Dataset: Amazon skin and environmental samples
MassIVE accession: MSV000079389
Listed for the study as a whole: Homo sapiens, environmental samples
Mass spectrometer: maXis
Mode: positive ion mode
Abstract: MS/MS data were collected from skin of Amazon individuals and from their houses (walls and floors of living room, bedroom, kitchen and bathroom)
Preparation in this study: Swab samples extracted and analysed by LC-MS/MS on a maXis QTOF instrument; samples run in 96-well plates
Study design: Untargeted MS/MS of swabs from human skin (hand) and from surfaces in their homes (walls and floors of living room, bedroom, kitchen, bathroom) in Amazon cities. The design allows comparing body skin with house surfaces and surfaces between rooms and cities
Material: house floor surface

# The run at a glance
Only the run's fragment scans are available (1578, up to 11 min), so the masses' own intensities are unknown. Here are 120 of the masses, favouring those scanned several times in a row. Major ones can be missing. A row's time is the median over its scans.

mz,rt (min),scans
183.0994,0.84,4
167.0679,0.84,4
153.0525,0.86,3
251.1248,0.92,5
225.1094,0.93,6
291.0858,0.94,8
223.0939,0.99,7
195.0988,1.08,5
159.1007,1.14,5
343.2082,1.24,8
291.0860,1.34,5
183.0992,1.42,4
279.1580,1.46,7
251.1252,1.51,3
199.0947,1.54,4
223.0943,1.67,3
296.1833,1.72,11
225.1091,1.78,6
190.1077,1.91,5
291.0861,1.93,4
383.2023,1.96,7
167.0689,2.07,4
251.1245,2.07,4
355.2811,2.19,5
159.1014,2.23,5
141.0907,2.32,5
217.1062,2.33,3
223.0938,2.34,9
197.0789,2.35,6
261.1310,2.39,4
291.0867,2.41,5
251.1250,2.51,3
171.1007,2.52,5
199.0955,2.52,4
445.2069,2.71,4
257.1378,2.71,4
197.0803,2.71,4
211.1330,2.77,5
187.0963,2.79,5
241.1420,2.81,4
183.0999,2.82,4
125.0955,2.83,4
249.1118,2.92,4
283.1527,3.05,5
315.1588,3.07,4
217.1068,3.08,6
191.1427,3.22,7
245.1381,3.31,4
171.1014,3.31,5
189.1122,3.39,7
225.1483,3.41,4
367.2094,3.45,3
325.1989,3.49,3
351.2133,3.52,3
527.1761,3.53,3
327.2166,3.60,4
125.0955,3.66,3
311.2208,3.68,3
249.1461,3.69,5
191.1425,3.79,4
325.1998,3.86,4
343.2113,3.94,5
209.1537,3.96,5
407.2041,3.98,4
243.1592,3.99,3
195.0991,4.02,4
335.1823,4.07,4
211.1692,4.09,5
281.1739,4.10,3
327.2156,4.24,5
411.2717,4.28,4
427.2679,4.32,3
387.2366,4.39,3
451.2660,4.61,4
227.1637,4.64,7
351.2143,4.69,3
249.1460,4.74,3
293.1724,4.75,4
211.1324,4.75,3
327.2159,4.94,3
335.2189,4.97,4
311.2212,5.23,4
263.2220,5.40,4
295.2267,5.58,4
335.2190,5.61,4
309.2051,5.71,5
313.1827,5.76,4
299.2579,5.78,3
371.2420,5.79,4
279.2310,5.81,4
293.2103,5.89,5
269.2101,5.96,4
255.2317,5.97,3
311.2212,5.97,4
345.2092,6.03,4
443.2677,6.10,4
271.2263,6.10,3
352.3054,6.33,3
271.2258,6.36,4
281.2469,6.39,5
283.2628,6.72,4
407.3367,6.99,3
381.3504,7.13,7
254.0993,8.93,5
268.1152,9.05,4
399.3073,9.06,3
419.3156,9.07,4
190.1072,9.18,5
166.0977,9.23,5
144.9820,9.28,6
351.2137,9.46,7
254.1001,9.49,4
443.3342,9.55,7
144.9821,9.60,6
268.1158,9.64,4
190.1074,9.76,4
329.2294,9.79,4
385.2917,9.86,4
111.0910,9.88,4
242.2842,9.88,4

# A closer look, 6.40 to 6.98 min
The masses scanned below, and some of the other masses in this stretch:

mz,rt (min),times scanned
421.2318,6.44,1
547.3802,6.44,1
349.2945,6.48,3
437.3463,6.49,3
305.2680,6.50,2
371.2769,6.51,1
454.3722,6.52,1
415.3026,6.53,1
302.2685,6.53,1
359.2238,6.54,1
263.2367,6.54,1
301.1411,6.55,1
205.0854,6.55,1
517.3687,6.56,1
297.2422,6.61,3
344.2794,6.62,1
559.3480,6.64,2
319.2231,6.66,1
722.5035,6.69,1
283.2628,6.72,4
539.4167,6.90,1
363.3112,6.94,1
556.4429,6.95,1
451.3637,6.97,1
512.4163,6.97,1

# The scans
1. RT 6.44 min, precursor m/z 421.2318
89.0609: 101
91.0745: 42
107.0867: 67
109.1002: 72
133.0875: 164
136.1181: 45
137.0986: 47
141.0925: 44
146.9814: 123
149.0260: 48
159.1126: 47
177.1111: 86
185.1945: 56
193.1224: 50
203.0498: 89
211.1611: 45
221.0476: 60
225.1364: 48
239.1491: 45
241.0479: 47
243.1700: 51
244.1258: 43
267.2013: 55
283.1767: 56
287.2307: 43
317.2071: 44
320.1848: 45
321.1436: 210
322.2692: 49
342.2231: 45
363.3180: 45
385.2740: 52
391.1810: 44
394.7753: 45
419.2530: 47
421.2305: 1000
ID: Tentative composition C18H39NaO7P+. A better scan would help confirm this.

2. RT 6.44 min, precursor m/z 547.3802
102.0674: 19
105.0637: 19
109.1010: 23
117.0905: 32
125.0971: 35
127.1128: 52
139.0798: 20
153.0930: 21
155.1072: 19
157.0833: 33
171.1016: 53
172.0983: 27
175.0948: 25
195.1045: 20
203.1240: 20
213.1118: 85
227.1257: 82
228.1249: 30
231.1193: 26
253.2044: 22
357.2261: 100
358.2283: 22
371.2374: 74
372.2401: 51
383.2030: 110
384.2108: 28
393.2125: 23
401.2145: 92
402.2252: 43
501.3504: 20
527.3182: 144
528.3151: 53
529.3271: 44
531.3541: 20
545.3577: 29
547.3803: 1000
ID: Tentative composition C27H56NaO9+. This ion alone may not settle the call.

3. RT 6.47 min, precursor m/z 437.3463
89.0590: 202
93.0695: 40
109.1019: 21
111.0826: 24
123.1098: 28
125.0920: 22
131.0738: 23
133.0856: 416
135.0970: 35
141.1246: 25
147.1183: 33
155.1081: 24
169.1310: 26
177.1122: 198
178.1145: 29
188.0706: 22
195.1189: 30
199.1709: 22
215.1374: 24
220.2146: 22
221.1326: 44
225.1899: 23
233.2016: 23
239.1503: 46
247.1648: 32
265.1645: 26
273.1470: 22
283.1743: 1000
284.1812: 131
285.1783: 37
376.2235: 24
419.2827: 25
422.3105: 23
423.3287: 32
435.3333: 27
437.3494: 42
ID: C23H49O7+; most likely C23H48O7 as [M+H]+. No structure assigned. (p = 0.79). Likely class: Organooxygen compounds.
Annotated peaks:
437.3494 C23H49O7+ precursor
283.1743 C12H27O7+
239.1503 C10H23O6+
177.1122 C8H17O4+
133.0856 C6H13O3+
93.0695 C7H9+
89.0590 C4H9O2+
Ranked candidates for C23H48O7 [M+H]+:
CCCCCCCCCC(C)OCCOCCOCCOCCOCCOCCO (in silico), p=8%
CCCCCCC(CCCC)OCCOCCOCCOCCOCCOCCO, p=6%
none of these, p=86%

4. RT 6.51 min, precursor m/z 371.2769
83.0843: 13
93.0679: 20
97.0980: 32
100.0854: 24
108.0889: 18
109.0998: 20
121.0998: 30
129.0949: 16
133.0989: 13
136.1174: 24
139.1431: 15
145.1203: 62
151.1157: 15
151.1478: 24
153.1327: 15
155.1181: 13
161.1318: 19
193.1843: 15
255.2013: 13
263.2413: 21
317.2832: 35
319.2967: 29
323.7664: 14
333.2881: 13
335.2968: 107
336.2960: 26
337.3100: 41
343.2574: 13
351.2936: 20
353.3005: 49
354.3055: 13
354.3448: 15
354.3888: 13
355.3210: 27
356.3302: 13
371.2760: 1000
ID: Small ions: 161.1318 C12H17+, 151.1478 C11H19+. Formula: undetermined. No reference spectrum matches.

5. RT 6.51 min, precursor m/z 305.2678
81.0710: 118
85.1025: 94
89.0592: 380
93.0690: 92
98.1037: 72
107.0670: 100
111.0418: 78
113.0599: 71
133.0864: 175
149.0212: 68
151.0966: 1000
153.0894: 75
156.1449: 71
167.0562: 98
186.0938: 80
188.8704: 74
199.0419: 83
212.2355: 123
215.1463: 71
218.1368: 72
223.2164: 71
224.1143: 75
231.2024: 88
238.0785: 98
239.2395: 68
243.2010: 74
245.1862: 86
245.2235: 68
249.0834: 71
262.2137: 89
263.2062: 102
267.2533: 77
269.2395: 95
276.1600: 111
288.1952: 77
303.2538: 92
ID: C17H37O4+; most likely C17H36O4 as [M+H]+. No structure assigned. (p = 0.74). Likely class: Organooxygen compounds.
Annotated peaks:
151.0966 C6H15O4+
113.0599 C6H9O2+
93.0690 C7H9+

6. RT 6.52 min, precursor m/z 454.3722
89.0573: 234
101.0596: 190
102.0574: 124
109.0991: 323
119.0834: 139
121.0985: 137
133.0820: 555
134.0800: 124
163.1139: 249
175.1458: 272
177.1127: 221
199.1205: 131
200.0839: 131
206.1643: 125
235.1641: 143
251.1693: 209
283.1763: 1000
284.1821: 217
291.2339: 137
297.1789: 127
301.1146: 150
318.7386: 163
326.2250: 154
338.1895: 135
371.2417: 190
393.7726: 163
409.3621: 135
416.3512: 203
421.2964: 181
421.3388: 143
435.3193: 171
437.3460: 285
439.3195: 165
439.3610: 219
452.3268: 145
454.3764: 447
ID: Appears at about the same time as scan 3, and together they fit one molecule, C23H48O7, as [M+H]+ there and [M+NH4]+ here. The ion is then C23H52NO7+.

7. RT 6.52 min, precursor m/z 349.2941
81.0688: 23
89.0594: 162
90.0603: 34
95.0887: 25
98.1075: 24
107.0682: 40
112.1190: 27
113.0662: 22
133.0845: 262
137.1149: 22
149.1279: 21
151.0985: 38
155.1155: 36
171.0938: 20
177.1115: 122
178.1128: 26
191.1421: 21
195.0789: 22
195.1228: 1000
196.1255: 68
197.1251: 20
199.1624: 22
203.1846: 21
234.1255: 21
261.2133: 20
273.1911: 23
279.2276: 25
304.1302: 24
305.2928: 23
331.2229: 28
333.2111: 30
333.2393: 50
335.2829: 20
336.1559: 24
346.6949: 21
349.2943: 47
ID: C19H41O5+; most likely C19H40O5 as [M+H]+. No structure assigned. A better scan would help confirm this. (p = 0.74).
Annotated peaks:
349.2943 C19H41O5+ precursor
195.1228 C8H19O5+
Ranked candidates for C19H40O5 [M+H]+:
2-[2-[2-(2-undecoxyethoxy)ethoxy]ethoxy]ethanol, CCCCCCCCCCCOCCOCCOCCOCCO, p=30%
2-[2-[2-[2-(3-methyldecoxy)ethoxy]ethoxy]ethoxy]ethanol, CCCCCCCC(C)CCOCCOCCOCCOCCO, p=6%
2-[2-[2-[2-(2-methyldecoxy)ethoxy]ethoxy]ethoxy]ethanol, CCCCCCCCC(C)COCCOCCOCCOCCO, p=4%
2-[2-[2-(2-undecan-5-yloxyethoxy)ethoxy]ethoxy]ethanol, CCCCCCC(CCCC)OCCOCCOCCOCCO, p=3%
2-[2-[2-[2-(4-methyldecoxy)ethoxy]ethoxy]ethoxy]ethanol, CCCCCCC(C)CCCOCCOCCOCCOCCO, p=3%
none of these, p=54%

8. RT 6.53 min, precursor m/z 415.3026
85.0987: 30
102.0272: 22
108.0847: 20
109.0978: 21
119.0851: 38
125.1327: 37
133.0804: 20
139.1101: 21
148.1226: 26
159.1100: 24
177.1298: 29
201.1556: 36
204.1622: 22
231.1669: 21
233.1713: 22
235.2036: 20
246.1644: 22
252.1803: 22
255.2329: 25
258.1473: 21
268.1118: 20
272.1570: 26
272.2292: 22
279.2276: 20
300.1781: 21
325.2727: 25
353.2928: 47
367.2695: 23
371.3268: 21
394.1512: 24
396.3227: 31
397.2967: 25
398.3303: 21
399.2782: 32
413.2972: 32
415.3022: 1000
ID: Ion formula C21H44NaO6+; adduct and structure open. This ion alone may not settle the call.

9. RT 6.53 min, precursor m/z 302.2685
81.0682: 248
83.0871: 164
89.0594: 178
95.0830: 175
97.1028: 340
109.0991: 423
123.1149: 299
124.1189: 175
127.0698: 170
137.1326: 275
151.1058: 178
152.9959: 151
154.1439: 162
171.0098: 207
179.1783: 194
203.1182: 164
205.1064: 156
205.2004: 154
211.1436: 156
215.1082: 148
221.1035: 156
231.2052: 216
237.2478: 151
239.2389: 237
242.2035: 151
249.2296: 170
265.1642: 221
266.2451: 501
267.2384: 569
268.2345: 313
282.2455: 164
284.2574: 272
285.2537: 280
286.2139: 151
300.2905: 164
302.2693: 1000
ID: Tentative composition C17H36NO3+. Some main peaks are unassigned, so the spectrum may be mixed.

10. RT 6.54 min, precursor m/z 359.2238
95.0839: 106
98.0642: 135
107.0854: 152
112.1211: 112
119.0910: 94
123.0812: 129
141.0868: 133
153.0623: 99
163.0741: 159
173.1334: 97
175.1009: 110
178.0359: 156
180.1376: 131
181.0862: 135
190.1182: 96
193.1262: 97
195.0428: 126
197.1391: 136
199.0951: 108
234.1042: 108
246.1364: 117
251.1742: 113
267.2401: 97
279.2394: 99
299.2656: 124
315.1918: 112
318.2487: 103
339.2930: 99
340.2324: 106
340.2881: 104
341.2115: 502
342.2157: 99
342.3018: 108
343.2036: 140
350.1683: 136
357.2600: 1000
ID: Tentative composition C22H31O4+. A better scan would help confirm this. Some main peaks are unassigned, so the spectrum may be mixed.

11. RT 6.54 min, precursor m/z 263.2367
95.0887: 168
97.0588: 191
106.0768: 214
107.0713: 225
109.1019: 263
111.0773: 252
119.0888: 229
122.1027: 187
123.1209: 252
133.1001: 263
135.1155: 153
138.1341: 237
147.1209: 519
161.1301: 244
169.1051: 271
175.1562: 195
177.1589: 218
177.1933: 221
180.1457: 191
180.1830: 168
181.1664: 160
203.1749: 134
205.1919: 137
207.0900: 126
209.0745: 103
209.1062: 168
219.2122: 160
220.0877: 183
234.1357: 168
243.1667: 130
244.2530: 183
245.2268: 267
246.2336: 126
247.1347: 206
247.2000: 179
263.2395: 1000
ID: Mass differences fit H2O to 245.2268. Small ions: 109.1019 C8H13+. Formula: undetermined. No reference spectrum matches.

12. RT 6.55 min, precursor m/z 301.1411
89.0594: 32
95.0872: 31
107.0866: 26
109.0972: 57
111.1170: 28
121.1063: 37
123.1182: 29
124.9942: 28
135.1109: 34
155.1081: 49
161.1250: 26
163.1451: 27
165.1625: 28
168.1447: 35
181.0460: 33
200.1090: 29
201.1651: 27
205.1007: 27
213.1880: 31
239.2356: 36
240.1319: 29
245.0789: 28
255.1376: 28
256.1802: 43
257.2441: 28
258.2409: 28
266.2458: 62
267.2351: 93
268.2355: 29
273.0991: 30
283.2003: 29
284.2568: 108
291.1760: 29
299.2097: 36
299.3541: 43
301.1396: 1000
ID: Ion formula C16H22NaO4+; adduct and structure open. This ion alone may not settle the call.

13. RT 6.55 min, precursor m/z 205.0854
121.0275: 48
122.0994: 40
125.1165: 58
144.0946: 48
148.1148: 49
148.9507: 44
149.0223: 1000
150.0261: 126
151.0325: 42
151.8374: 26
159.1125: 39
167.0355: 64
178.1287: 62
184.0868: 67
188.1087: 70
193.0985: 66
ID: Tentative composition C12H13O3+. (p = 0.71).
Annotated peaks:
149.0223 C8H5O3+
121.0275 C7H5O2+

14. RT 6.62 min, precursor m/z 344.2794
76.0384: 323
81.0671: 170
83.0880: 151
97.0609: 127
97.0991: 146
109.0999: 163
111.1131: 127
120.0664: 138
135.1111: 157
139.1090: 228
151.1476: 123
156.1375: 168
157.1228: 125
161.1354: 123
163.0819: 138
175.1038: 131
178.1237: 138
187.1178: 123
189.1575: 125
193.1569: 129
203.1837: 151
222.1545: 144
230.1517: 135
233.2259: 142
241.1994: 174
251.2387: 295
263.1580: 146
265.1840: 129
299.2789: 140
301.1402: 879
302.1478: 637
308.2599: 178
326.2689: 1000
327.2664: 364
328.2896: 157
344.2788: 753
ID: Ion formula C19H38NO4+; adduct and structure open. Some main peaks are unassigned, so the spectrum may be mixed.

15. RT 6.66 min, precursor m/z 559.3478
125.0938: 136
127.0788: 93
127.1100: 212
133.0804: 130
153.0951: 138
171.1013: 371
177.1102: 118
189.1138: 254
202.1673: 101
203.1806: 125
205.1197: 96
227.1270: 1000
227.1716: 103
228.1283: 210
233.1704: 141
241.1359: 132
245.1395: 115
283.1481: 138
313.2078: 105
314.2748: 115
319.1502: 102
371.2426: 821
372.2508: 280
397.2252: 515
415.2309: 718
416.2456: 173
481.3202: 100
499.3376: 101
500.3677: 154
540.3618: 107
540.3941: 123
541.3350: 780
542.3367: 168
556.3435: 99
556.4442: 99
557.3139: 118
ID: Tentative composition C29H51O10+.
Annotated peaks:
541.3350 C29H49O9+
415.2309 C21H35O8+
371.2426 C20H35O6+
283.1481 C22H19+
245.1395 C12H21O5+
227.1270 C12H19O4+
203.1806 C15H23+
171.1013 C9H15O3+

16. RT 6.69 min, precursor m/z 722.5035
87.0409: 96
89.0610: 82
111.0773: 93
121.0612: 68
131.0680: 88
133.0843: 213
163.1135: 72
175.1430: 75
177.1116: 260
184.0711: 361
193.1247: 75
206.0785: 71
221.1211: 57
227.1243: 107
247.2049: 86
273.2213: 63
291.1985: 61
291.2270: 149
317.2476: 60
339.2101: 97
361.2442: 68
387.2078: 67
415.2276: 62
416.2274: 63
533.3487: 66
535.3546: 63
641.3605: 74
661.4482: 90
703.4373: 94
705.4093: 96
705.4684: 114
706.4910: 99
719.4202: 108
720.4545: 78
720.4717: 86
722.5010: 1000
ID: Formula: undetermined. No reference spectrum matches.

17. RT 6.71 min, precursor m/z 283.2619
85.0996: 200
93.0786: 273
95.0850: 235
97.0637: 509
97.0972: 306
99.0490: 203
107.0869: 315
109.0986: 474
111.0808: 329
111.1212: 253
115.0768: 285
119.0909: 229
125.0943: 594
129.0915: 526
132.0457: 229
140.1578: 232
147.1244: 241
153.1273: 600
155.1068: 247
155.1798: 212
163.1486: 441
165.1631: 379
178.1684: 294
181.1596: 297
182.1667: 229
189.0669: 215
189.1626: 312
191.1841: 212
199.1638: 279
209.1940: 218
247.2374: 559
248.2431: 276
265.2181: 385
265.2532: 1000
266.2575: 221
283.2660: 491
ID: Tentative composition C18H35O2+. Some main peaks are unassigned, so the spectrum may be mixed.

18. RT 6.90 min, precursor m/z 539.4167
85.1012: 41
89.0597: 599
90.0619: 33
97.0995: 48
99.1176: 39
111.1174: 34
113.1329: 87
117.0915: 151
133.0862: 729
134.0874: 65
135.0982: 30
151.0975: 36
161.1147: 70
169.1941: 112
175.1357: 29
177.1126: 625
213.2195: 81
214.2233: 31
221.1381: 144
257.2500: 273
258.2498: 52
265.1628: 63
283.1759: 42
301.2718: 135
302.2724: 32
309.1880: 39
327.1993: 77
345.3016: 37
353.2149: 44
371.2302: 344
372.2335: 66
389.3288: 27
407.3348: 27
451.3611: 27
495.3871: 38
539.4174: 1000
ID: Tentatively Octaethylene glycol monododecyl ether, CCCCCCCCCCCCOCCOCCOCCOCCOCCOCCOCCOCCO or a related isomer (C28H58O9, [M+H]+). (p = 0.50). Likely class: Organooxygen compounds.
Annotated peaks:
539.4174 C28H59O9+ precursor
495.3871 C26H55O8+
353.2149 C16H33O8+
345.3016 C20H41O4+
327.1993 C14H31O8+
301.2718 C18H37O3+
283.1759 C12H27O7+
221.1381 C10H21O5+
177.1126 C8H17O4+
169.1941 C12H25+
151.0975 C6H15O4+
133.0862 C6H13O3+
117.0915 C6H13O2+
113.1329 C8H17+
111.1174 C8H15+
99.1176 C7H15+
89.0597 C4H9O2+
85.1012 C6H13+

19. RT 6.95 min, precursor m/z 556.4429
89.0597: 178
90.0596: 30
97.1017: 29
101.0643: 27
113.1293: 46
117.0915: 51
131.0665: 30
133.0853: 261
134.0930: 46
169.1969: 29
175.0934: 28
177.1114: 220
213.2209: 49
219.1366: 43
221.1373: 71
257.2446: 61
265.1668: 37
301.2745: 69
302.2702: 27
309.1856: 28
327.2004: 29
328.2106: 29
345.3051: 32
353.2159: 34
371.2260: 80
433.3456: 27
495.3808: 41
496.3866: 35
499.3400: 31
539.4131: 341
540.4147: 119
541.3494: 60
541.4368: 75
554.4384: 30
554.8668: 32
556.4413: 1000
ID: Elutes with scan 18, and the two masses fit one molecule, C28H58O9, as [M+H]+ there and [M+NH4]+ here. Tentatively Octaethylene glycol monododecyl ether, CCCCCCCCCCCCOCCOCCOCCOCCOCCOCCOCCOCCO or a related isomer (C28H58O9, [M+NH4]+). (p = 0.59).
Annotated peaks:
539.4131 C28H59O9+
496.3866 C25H54NO8+
371.2260 C16H35O9+
327.2004 C14H31O8+
302.2702 C17H36NO3+
301.2745 C18H37O3+
265.1668 C15H23NO3+•
221.1373 C10H21O5+
219.1366 C14H19O2+
213.2209 C14H29O+
177.1114 C8H17O4+
133.0853 C6H13O3+
117.0915 C6H13O2+
97.1017 C7H13+
89.0597 C4H9O2+

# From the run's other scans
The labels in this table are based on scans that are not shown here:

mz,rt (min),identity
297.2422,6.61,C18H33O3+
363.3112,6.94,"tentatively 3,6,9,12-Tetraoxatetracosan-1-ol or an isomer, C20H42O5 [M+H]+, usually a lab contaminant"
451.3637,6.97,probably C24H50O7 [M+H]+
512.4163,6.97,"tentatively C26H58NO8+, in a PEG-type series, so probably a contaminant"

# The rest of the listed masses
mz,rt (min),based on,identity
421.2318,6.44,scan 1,tentatively C18H39NaO7P+
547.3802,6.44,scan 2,tentatively C27H56NaO9+
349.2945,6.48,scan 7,probably C19H40O5 [M+H]+
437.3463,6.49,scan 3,probably C23H48O7 [M+H]+
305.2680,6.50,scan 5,probably C17H36O4 [M+H]+
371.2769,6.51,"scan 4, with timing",probably [M+Na]+ of the molecule that gives 349.2945 (C19H40O5)
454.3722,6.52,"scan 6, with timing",probably [M+NH4]+ of the molecule that gives 437.3463 (C23H48O7)
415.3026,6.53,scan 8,probably C21H44NaO6+
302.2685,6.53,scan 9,tentatively C17H36NO3+ (the spectrum may be mixed)
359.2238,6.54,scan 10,tentatively C22H31O4+ (the spectrum may be mixed)
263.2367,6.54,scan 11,unknown
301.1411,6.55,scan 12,probably C16H22NaO4+
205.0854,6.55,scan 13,tentatively C12H13O3+
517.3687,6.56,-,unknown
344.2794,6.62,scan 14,probably C19H38NO4+ (the spectrum may be mixed)
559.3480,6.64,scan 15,tentatively C29H51O10+
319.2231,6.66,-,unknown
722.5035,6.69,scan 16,unknown
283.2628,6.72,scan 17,tentatively C18H35O2+ (the spectrum may be mixed)
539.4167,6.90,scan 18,"tentatively Octaethylene glycol monododecyl ether or an isomer, C28H58O9 [M+H]+, usually a lab contaminant"
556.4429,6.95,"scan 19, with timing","probably [M+NH4]+ of the molecule that gives 539.4167 (tentatively Octaethylene glycol monododecyl ether or an isomer), usually a lab contaminant"

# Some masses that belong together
- At 6.48 min, 2 masses probably come from one molecule, C19H40O5: 349.2945 [M+H]+ and 371.2769 [M+Na]+.
- At 6.49 min, 2 masses probably come from one molecule, C23H48O7: 437.3463 [M+H]+ and 454.3722 [M+NH4]+.
- At 6.90 min, 2 masses probably come from one molecule, tentatively Octaethylene glycol monododecyl ether or an isomer (C28H58O9), usually a lab contaminant: 539.4167 [M+H]+ and 556.4429 [M+NH4]+.